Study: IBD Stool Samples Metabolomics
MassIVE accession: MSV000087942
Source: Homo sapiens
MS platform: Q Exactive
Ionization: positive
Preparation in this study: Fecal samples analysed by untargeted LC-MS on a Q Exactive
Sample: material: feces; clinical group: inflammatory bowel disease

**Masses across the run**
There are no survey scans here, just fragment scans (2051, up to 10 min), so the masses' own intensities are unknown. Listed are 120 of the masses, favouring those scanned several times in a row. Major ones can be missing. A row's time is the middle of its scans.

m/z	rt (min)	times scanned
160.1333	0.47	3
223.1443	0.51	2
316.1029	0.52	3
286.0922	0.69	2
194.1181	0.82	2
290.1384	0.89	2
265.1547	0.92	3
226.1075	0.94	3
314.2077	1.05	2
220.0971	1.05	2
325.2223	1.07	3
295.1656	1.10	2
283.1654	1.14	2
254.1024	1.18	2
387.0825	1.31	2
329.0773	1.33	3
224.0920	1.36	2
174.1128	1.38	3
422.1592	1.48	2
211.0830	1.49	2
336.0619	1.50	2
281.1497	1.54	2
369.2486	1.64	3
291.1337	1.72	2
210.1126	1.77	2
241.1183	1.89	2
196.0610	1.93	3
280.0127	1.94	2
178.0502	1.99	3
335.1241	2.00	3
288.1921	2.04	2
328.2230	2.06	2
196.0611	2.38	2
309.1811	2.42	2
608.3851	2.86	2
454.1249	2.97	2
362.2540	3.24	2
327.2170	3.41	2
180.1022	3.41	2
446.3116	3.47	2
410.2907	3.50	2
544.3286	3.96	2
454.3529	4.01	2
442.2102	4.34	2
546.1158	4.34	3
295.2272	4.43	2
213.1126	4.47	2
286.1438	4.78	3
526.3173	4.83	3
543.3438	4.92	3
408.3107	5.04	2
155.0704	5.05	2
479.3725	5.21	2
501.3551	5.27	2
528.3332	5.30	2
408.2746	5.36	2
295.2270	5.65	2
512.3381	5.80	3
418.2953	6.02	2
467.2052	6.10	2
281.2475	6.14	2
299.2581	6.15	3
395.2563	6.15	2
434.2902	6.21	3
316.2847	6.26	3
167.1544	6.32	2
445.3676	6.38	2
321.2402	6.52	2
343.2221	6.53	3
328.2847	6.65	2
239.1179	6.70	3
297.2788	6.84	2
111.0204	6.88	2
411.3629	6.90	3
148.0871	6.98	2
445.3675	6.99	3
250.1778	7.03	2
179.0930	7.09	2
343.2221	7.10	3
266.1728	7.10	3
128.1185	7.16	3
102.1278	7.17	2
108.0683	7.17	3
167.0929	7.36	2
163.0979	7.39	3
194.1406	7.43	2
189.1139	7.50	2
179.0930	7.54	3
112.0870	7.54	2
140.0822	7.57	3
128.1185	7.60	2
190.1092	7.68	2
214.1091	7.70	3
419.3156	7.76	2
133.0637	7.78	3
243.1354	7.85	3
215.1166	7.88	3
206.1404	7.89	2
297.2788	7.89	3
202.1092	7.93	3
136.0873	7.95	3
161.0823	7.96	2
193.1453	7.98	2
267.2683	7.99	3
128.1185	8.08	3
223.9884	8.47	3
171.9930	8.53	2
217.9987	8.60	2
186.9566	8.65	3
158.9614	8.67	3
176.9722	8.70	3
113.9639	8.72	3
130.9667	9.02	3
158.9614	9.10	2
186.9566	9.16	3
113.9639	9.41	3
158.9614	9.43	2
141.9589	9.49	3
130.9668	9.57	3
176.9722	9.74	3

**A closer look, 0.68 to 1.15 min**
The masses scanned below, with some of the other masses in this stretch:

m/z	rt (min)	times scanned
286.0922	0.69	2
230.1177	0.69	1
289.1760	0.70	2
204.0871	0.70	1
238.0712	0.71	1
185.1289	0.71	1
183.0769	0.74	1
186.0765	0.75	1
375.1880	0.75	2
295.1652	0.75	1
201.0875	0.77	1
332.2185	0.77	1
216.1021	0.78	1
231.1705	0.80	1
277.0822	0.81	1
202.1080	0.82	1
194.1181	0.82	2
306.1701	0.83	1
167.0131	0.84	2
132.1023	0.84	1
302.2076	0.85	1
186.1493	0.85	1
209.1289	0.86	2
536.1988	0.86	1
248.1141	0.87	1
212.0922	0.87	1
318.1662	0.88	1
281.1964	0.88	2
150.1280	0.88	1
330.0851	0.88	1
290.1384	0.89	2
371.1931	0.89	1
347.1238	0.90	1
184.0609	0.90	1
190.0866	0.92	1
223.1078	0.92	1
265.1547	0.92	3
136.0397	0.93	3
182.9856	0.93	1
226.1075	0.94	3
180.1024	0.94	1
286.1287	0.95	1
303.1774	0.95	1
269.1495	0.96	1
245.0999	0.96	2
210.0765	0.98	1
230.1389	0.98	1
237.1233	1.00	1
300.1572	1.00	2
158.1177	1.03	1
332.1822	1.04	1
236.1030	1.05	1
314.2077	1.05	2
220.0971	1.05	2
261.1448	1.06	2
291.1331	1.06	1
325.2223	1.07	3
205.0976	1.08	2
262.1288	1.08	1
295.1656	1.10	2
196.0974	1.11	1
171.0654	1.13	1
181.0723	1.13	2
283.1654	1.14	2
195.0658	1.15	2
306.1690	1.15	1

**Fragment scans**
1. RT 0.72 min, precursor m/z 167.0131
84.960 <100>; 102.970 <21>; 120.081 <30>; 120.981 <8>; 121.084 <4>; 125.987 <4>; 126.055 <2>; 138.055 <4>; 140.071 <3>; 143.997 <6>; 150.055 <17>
Probably not a sample metabolite as such: calcium adduct ion, CaC5H7N2O2+. Estimated probability 0.86.

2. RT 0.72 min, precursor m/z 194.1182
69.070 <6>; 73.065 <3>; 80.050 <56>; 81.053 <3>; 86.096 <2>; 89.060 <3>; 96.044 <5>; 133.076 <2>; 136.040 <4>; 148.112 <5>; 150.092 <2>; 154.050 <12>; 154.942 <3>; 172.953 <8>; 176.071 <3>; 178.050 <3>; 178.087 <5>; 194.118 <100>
Tentatively 6-pyridin-1-ium-1-ylhexanoic acid, O=C(O)CCCCC[n+]1ccccc1 (C11H16NO2, [M]+). Estimated probability 0.59.
Peak formulas, by exact mass: 194.118 C11H16NO2+ (precursor); 178.087 C10H12NO2+ (loss of CH4); 150.092 C9H12NO+ (loss of C2H4O); 148.112 C10H14N+ (loss of CH2O2); 136.040 C7H6NO2+ (loss of C4H10); 96.044 C5H6NO+ (loss of C6H10O); 86.096 C5H12N+; 80.050 C5H6N+; 73.065 C4H9O+; 69.070 C5H9+
Candidates for C11H16NO2 [M]+, with the chance of each: 6-pyridin-1-ium-1-ylhexanoic acid, O=C(O)CCCCC[n+]1ccccc1: 0.59; something else: 0.41

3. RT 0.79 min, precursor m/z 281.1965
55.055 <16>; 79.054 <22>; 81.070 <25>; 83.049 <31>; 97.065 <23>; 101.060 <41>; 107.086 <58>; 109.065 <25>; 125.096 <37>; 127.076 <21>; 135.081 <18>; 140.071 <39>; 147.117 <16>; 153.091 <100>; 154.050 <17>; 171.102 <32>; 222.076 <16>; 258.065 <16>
Fragments with one fitting formula: 140.071 C7H10NO2+, 81.070 C6H9+, 79.054 C6H7+, 55.055 C4H7+. No formula scored well. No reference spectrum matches.

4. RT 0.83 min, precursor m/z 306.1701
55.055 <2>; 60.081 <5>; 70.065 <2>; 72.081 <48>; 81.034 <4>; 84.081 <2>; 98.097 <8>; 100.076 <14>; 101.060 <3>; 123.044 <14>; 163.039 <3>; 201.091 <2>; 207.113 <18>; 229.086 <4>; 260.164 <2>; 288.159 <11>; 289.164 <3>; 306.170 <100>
Ion formula probably C17H24NO4+. Estimated probability 0.87.
Peak formulas, by exact mass: 306.170 C17H24NO4+ (precursor); 288.159 C17H22NO3+ (loss of H2O); 260.164 C16H22NO2+ (loss of CH2O2); 229.086 C14H13O3+; 201.091 C13H13O2+; 163.039 C9H7O3+; 123.044 C7H7O2+; 101.060 C5H9O2+; 100.076 C5H10NO+; 98.097 C6H12N+; 84.081 C5H10N+; 81.034 C5H5O+; 72.081 C4H10N+; 70.065 C4H8N+; 60.081 C3H10N+; 55.055 C4H7+

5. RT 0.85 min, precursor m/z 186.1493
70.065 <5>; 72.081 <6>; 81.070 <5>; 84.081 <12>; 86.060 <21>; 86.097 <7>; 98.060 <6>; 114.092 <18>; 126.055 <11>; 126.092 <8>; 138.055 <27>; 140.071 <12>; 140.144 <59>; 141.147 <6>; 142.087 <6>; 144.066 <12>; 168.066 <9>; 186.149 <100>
Likely formula C10H19NO2 ([M+H]+, ion C10H20NO2+). Estimated probability 0.72. Likely class: Carboxylic acids and derivatives.
Peak formulas, by exact mass: 186.149 C10H20NO2+ (precursor); 142.087 C7H12NO2+ (loss of C3H8); 140.144 C9H18N+ (loss of CH2O2); 126.092 C7H12NO+ (loss of C3H8O); 114.092 C6H12NO+ (loss of C4H8O); 98.060 C5H8NO+ (loss of C5H12O); 86.097 C5H12N+; 86.060 C4H8NO+; 84.081 C5H10N+; 81.070 C6H9+; 72.081 C4H10N+; 70.065 C4H8N+

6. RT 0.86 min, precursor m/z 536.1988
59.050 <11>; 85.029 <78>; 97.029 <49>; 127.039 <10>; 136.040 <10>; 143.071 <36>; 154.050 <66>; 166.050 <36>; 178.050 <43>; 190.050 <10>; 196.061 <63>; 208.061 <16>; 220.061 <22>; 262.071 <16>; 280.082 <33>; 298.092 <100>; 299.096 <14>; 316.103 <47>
Fragments with one fitting formula: 154.050 C7H8NO3+, 143.071 C7H11O3+, 127.039 C6H7O3+, 97.029 C5H5O2+, 85.029 C4H5O2+, 59.050 C3H7O+. Tentative formulas, best first: C22H34NO14+, score 0.49; C23H38NO9S2+, score 0.13. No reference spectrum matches.

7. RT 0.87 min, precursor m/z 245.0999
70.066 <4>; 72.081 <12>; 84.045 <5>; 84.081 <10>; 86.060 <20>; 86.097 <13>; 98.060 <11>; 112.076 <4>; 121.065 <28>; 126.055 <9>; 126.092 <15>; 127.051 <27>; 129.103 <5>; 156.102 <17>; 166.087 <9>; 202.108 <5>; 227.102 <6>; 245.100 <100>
Fragments with one fitting formula: 129.103 C6H13N2O+, 127.051 C5H7N2O2+, 126.092 C7H12NO+, 126.055 C6H8NO2+, 121.065 C8H9O+, 112.076 C6H10NO+, 98.060 C5H8NO+, 86.097 C5H12N+, 86.060 C4H8NO+, 84.081 C5H10N+, 84.045 C4H6NO+, 72.081 C4H10N+, 70.066 C4H8N+. Possible markers: 86.097 (leucine or isoleucine immonium), 84.081 (lysine or pipecolate immonium), 84.045 (glutamate or glutamine fragment). No formula scored well. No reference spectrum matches.

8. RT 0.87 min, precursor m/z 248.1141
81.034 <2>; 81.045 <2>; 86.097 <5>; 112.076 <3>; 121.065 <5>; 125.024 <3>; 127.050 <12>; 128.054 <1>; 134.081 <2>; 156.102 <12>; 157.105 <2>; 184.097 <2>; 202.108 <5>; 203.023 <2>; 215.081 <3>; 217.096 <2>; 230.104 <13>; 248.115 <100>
Composition C10H18NO6+; not identified further. This ion alone may not settle the call. Estimated probability 0.93.
Peak formulas, by exact mass: 248.115 C10H18NO6+ (precursor); 202.108 C9H16NO4+ (loss of CH2O2); 184.097 C9H14NO3+ (loss of CH2O2 + H2O); 156.102 C8H14NO2+ (loss of C2H4O4); 134.081 C5H12NO3+; 125.024 C6H5O3+; 121.065 C8H9O+; 112.076 C6H10NO+; 86.097 C5H12N+; 81.034 C5H5O+

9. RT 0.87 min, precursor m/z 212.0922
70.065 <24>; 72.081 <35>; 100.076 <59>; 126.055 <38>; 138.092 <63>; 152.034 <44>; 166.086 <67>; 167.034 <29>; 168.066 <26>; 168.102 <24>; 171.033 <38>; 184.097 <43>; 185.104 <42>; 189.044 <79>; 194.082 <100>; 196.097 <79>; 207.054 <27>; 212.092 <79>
Likely formula C10H13NO4 ([M+H]+, ion C10H14NO4+). Estimated probability 0.84.
Peak formulas, by exact mass: 212.092 C10H14NO4+ (precursor); 194.082 C10H12NO3+ (loss of H2O); 184.097 C9H14NO3+ (loss of CO); 168.102 C9H14NO2+ (loss of CO2); 168.066 C8H10NO3+ (loss of C2H4O); 167.034 C8H7O4+ (loss of C2H7N); 166.086 C9H12NO2+ (loss of CH2O2); 152.034 C7H6NO3+ (loss of C3H8O); 138.092 C8H12NO+ (loss of C2H2O3); 126.055 C6H8NO2+ (loss of C4H6O2); 100.076 C5H10NO+; 72.081 C4H10N+; 70.065 C4H8N+

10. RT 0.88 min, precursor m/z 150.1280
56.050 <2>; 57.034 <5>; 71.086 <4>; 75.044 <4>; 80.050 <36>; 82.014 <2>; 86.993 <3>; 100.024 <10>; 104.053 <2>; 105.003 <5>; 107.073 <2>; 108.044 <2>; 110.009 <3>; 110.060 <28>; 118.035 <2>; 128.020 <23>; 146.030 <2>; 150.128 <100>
Ion formula probably C10H16N+. This spectrum alone may not be enough to confirm it.

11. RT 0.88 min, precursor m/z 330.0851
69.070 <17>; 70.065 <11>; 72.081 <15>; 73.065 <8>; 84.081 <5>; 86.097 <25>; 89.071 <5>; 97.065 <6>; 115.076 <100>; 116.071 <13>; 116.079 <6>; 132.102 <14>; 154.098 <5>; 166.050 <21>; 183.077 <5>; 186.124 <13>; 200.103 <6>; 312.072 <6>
Fragments with one fitting formula: 132.102 C6H14NO2+, 116.071 C5H10NO2+, 115.076 C6H11O2+, 97.065 C6H9O+, 89.071 C3H9N2O+, 86.097 C5H12N+, 73.065 C4H9O+, 72.081 C4H10N+, 70.065 C4H8N+, 69.070 C5H9+. Possible markers: 86.097 (leucine or isoleucine immonium). No formula scored well. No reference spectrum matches.

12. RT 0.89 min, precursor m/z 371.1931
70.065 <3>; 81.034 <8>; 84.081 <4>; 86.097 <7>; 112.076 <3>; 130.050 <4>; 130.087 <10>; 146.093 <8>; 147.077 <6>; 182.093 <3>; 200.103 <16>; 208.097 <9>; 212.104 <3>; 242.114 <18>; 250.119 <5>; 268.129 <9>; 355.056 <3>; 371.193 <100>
Ion formula probably C16H27N4O6+. This ion alone may not settle the call. Estimated probability 0.68.
Peak formulas, by exact mass: 371.193 C16H27N4O6+ (precursor); 268.129 C12H18N3O4+; 250.119 C12H16N3O3+; 242.114 C10H16N3O4+; 212.104 C9H14N3O3+; 208.097 C11H14NO3+; 200.103 C8H14N3O3+; 182.093 C8H12N3O2+; 147.077 C5H11N2O3+; 146.093 C5H12N3O2+; 130.087 C6H12NO2+; 130.050 C5H8NO3+; 112.076 C6H10NO+; 86.097 C5H12N+; 84.081 C5H10N+; 81.034 C5H5O+; 70.065 C4H8N+

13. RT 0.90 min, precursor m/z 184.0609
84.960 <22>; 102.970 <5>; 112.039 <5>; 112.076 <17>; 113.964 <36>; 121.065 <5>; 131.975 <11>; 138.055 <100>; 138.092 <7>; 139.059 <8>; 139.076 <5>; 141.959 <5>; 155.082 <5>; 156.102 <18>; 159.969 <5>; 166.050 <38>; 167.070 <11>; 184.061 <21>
Ion formula probably C8H10NO4+. Estimated probability 0.59.
Peak formulas, by exact mass: 184.061 C8H10NO4+ (precursor); 166.050 C8H8NO3+ (loss of H2O); 138.055 C7H8NO2+ (loss of CH2O2); 112.076 C6H10NO+ (loss of C2O3); 112.039 C5H6NO2+ (loss of C3H4O2)

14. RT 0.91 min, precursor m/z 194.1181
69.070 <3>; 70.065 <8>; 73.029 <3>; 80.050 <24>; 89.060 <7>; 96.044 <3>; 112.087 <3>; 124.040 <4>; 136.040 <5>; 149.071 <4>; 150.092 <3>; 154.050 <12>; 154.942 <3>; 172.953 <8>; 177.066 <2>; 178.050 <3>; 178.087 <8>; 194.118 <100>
Tentatively 6-pyridin-1-ium-1-ylhexanoic acid, O=C(O)CCCCC[n+]1ccccc1 (C11H16NO2, [M]+). Estimated probability 0.57.
Peak formulas, by exact mass: 194.118 C11H16NO2+ (precursor); 178.087 C10H12NO2+ (loss of CH4); 150.092 C9H12NO+ (loss of C2H4O); 136.040 C7H6NO2+ (loss of C4H10); 124.040 C6H6NO2+ (loss of C5H10); 96.044 C5H6NO+ (loss of C6H10O); 80.050 C5H6N+; 73.029 C3H5O2+; 70.065 C4H8N+; 69.070 C5H9+
Candidates for C11H16NO2 [M]+, with the chance of each: 6-pyridin-1-ium-1-ylhexanoic acid, O=C(O)CCCCC[n+]1ccccc1: 0.57; something else: 0.43

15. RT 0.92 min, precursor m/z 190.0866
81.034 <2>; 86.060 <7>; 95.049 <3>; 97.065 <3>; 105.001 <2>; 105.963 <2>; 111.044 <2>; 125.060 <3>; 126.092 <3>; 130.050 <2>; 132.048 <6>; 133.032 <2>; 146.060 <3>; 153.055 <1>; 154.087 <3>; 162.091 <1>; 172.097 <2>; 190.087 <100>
Ion formula probably C11H12NO2+.

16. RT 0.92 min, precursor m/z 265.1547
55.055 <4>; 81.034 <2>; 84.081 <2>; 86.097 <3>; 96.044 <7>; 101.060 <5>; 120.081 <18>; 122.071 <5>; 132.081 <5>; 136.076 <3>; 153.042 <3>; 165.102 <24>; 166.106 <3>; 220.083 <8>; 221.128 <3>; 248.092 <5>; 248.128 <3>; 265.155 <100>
Ion formula probably C14H21N2O3+. Estimated probability 0.86.
Peak formulas, by exact mass: 265.155 C14H21N2O3+ (precursor); 248.128 C14H18NO3+ (loss of NH3); 221.128 C12H17N2O2+ (loss of C2H4O); 165.102 C9H13N2O+; 153.042 C7H7NO3+•; 136.076 C8H10NO+; 132.081 C9H10N+; 120.081 C8H10N+; 101.060 C5H9O2+; 96.044 C5H6NO+; 86.097 C5H12N+; 84.081 C5H10N+; 81.034 C5H5O+; 55.055 C4H7+

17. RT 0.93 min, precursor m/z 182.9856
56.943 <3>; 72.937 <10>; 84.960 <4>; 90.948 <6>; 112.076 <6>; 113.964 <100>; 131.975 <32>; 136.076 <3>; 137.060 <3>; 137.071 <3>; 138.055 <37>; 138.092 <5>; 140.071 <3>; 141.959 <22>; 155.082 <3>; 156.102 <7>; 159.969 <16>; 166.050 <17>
Probably not a sample metabolite as such: iron adduct ion, FeC5H7N2O2+. Estimated probability 0.95.

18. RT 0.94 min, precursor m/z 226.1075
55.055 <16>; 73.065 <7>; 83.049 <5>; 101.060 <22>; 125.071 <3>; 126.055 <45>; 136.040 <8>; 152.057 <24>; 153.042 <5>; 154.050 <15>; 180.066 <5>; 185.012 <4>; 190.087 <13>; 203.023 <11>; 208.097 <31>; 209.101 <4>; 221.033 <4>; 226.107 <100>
Likely formula C11H15NO4 ([M+H]+, ion C11H16NO4+). Estimated probability 0.77.
Peak formulas, by exact mass: 226.107 C11H16NO4+ (precursor); 208.097 C11H14NO3+ (loss of H2O); 190.087 C11H12NO2+ (loss of 2 H2O); 180.066 C9H10NO3+ (loss of C2H6O); 154.050 C7H8NO3+ (loss of C4H8O); 153.042 C7H7NO3+•; 136.040 C7H6NO2+ (loss of C4H10O2); 126.055 C6H8NO2+; 101.060 C5H9O2+; 83.049 C5H7O+; 73.065 C4H9O+; 55.055 C4H7+

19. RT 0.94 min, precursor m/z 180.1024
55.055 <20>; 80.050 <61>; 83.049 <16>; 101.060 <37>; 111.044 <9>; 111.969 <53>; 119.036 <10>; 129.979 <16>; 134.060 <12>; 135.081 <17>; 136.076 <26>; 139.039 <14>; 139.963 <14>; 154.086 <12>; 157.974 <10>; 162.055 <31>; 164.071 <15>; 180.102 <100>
Ion formula probably C10H14NO2+. Estimated probability 0.64.
Peak formulas, by exact mass: 180.102 C10H14NO2+ (precursor); 164.071 C9H10NO2+ (loss of CH4); 154.086 C8H12NO2+ (loss of C2H2); 136.076 C8H10NO+ (loss of C2H4O); 135.081 C9H11O+ (loss of CH3NO); 134.060 C8H8NO+ (loss of C2H6O); 119.036 C7H5NO+•; 111.044 C6H7O2+ (loss of C4H7N); 101.060 C5H9O2+ (loss of C5H5N); 83.049 C5H7O+ (loss of C5H7NO); 80.050 C5H6N+; 55.055 C4H7+

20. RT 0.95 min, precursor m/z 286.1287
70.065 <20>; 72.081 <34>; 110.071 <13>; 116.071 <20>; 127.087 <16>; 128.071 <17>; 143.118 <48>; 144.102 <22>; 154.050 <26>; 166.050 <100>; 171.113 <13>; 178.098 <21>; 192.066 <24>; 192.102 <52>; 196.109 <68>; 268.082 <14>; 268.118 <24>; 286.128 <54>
Ion formula probably C13H20NO6+. Estimated probability 0.64.
Peak formulas, by exact mass: 286.128 C13H20NO6+ (precursor); 268.118 C13H18NO5+ (loss of H2O); 192.102 C11H14NO2+ (loss of C2H6O4); 192.066 C10H10NO3+; 166.050 C8H8NO3+; 154.050 C7H8NO3+; 144.102 C7H14NO2+; 128.071 C6H10NO2+; 116.071 C5H10NO2+; 72.081 C4H10N+; 70.065 C4H8N+

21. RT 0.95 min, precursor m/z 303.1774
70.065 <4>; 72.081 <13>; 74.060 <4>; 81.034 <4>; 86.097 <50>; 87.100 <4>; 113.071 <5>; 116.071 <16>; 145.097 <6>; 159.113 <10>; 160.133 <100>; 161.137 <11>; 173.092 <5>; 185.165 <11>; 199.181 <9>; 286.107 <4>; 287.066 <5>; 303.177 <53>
Tentative formulas, best first: C11H23N6O4+, score 0.81. If C11H23N6O4+: assigned ions: 173.092 C7H13N2O3+, 160.133 C8H18NO2+, 159.113 C7H15N2O2+, 145.097 C6H13N2O2+, 116.071 C5H10NO2+, 113.071 C5H9N2O+, 86.097 C5H12N+, 81.034 C5H5O+, 72.081 C4H10N+, 70.065 C4H8N+. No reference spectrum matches.

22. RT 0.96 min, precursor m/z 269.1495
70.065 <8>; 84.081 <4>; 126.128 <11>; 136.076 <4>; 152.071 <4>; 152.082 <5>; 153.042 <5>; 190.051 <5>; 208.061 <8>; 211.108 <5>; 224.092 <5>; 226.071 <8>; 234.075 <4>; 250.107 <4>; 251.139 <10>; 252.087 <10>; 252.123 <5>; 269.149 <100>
Ion formula probably C13H21N2O4+. Estimated probability 0.60.
Peak formulas, by exact mass: 269.149 C13H21N2O4+ (precursor); 252.123 C13H18NO4+ (loss of NH3); 251.139 C13H19N2O3+ (loss of H2O); 224.092 C11H14NO4+ (loss of C2H7N); 211.108 C10H15N2O3+ (loss of C3H6O); 153.042 C7H7NO3+•; 152.071 C8H10NO2+; 136.076 C8H10NO+; 126.128 C8H16N+; 84.081 C5H10N+; 70.065 C4H8N+

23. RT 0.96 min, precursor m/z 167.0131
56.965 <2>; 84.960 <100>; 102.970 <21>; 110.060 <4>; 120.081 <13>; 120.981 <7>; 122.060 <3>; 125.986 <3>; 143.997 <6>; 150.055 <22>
Probably not a sample metabolite as such: calcium adduct ion, CaC5H7N2O2+. Estimated probability 0.86.

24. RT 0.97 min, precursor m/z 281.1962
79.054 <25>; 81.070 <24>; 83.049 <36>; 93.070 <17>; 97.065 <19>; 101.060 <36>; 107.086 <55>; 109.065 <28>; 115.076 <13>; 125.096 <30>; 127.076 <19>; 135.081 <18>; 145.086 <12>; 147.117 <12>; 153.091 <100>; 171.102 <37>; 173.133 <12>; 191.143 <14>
Likely formula C13H28O6 ([M+H]+, ion C13H29O6+). Estimated probability 0.75.
Peak formulas, by exact mass: 191.143 C13H19O+; 153.091 C9H13O2+; 147.117 C11H15+; 145.086 C7H13O3+; 135.081 C9H11O+; 127.076 C7H11O2+; 125.096 C8H13O+; 115.076 C6H11O2+; 109.065 C7H9O+; 107.086 C8H11+; 101.060 C5H9O2+; 97.065 C6H9O+; 93.070 C7H9+; 83.049 C5H7O+; 81.070 C6H9+; 79.054 C6H7+

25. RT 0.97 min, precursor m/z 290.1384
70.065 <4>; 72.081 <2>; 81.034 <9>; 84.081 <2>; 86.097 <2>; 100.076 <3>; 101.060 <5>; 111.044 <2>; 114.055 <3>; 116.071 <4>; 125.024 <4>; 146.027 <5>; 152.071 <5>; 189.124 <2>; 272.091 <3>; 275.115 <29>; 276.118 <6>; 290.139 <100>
Ion formula probably C16H20NO4+. A better scan would help confirm this. Estimated probability 0.89.
Peak formulas, by exact mass: 290.139 C16H20NO4+ (precursor); 275.115 C15H17NO4+•; 152.071 C8H10NO2+; 125.024 C6H5O3+; 116.071 C5H10NO2+; 114.055 C5H8NO2+; 111.044 C6H7O2+; 101.060 C5H9O2+; 100.076 C5H10NO+; 86.097 C5H12N+; 84.081 C5H10N+; 81.034 C5H5O+; 72.081 C4H10N+; 70.065 C4H8N+

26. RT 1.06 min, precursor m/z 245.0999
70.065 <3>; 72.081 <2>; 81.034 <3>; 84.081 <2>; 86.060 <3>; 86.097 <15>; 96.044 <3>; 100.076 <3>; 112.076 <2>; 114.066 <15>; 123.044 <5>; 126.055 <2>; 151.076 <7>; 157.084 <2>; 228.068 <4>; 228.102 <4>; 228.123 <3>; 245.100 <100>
Fragments with one fitting formula: 126.055 C6H8NO2+, 114.066 C4H8N3O+, 112.076 C6H10NO+, 100.076 C5H10NO+, 96.044 C5H6NO+, 86.097 C5H12N+, 86.060 C4H8NO+, 84.081 C5H10N+, 81.034 C5H5O+, 72.081 C4H10N+, 70.065 C4H8N+. Possible markers: 86.097 (leucine or isoleucine immonium), 84.081 (lysine or pipecolate immonium), 70.065 (proline immonium). No formula scored well. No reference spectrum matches.

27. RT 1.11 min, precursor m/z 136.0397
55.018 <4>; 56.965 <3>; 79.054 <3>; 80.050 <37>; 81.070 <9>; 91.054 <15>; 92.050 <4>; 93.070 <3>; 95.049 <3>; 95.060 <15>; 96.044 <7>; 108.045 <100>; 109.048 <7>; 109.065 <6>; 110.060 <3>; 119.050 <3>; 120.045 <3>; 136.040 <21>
Likely 5-Aminosalicylic acid, Nc1ccc(O)c(C(=O)O)c1 or a close isomer (C7H7NO3, [M+H-H2O]+). Estimated probability 0.73. Likely class: Benzene and substituted derivatives.
Peak formulas, by exact mass: 136.040 C7H6NO2+ (precursor); 108.045 C6H6NO+ (loss of CO); 92.050 C6H6N+ (loss of CO2); 80.050 C5H6N+ (loss of C2O2); 55.018 C3H3O+ (loss of C4H3NO)
Candidates for C7H7NO3 [M+H-H2O]+, with the chance of each: 5-Aminosalicylic acid, Nc1ccc(O)c(C(=O)O)c1: 0.31; 3-Hydroxyanthranilic acid, Nc1c(O)cccc1C(=O)O: 0.06; 3-aminosalicylic acid, Nc1cccc(C(=O)O)c1O: 0.04; something else: 0.59

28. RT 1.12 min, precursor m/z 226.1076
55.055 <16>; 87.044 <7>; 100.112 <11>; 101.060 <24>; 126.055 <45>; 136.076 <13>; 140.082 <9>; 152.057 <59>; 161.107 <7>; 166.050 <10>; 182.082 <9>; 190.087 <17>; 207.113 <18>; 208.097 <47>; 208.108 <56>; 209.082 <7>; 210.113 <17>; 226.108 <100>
Composition C11H16NO4+; not identified further. Estimated probability 0.92.
Peak formulas, by exact mass: 226.108 C11H16NO4+ (precursor); 209.082 C11H13O4+ (loss of NH3); 208.097 C11H14NO3+ (loss of H2O); 190.087 C11H12NO2+ (loss of 2 H2O); 182.082 C9H12NO3+ (loss of C2H4O); 166.050 C8H8NO3+ (loss of C3H8O); 136.076 C8H10NO+ (loss of C3H6O3); 126.055 C6H8NO2+; 101.060 C5H9O2+; 87.044 C4H7O2+; 55.055 C4H7+

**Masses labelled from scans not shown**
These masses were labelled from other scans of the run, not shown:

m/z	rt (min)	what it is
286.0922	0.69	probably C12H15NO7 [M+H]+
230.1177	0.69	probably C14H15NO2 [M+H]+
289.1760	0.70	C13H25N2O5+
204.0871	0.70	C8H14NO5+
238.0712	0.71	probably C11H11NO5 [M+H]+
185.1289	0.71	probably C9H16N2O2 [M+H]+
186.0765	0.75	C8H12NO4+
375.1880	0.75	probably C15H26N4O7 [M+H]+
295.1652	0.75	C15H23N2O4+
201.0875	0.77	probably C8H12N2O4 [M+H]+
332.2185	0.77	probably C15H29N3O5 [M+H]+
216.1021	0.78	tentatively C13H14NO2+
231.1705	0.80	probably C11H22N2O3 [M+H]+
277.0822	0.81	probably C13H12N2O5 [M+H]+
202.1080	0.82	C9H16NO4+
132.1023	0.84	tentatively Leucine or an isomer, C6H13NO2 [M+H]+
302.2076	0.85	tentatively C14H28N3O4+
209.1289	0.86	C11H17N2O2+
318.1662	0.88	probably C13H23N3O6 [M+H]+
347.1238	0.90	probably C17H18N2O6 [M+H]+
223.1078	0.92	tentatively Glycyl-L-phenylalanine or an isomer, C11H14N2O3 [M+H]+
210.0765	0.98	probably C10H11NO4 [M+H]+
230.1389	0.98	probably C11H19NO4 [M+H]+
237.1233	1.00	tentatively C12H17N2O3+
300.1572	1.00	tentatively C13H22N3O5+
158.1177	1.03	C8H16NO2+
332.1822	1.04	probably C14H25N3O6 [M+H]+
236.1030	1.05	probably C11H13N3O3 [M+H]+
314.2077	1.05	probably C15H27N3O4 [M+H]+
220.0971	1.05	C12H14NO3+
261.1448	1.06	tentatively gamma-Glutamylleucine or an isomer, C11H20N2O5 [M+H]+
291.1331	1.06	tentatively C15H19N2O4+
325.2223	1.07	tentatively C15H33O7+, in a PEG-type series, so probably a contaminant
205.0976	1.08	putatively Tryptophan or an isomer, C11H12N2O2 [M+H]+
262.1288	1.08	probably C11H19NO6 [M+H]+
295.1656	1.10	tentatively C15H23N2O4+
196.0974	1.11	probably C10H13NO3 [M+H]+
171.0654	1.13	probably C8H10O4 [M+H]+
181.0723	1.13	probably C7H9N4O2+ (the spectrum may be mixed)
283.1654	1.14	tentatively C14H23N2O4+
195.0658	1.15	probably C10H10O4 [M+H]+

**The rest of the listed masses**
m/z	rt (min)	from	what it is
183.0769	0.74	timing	probably [M+H-H2O]+ of the molecule that gives 201.0875 (C8H12N2O4)
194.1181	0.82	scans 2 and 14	tentatively 6-pyridin-1-ium-1-ylhexanoic acid, C11H16NO2 [M]+
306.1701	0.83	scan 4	tentatively C17H24NO4+
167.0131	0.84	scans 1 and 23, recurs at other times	probably a calcium adduct ion (perhaps background, or a peak's tail)
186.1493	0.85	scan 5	probably C10H19NO2 [M+H]+
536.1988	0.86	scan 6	unlabelled
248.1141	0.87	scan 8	probably C10H18NO6+
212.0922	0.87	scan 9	probably C10H13NO4 [M+H]+
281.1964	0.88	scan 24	probably C13H28O6 [M+H]+, in a PEG-type series, so probably a contaminant
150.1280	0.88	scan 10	tentatively C10H16N+
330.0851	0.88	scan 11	unlabelled
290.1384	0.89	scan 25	tentatively C16H20NO4+
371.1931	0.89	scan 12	tentatively C16H27N4O6+
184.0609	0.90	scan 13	tentatively C8H10NO4+
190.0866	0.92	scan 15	tentatively C11H12NO2+
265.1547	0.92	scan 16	tentatively C14H21N2O3+
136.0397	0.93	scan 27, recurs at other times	likely 5-Aminosalicylic acid or an isomer, C7H7NO3 [M+H-H2O]+ (perhaps background, or a peak's tail)
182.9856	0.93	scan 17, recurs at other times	probably an iron adduct ion (perhaps background, or a peak's tail)
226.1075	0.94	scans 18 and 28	probably C11H15NO4 [M+H]+
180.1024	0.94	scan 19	tentatively C10H14NO2+
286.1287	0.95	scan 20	tentatively C13H20NO6+
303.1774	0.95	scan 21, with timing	probably [M+Na]+ of the molecule that gives 281.1964 (C13H28O6), in a PEG-type series, so probably a contaminant
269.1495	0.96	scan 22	tentatively C13H21N2O4+
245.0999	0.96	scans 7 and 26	unlabelled
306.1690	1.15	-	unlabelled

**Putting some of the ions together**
- At 0.77 min, 2 masses probably come from one molecule, C8H12N2O4: 201.0875 [M+H]+ and 183.0769 [M+H-H2O]+.
- At 0.88 min, 2 masses probably come from one molecule, C13H28O6, in a PEG-type series, so probably a contaminant: 281.1964 [M+H]+ and 303.1774 [M+Na]+.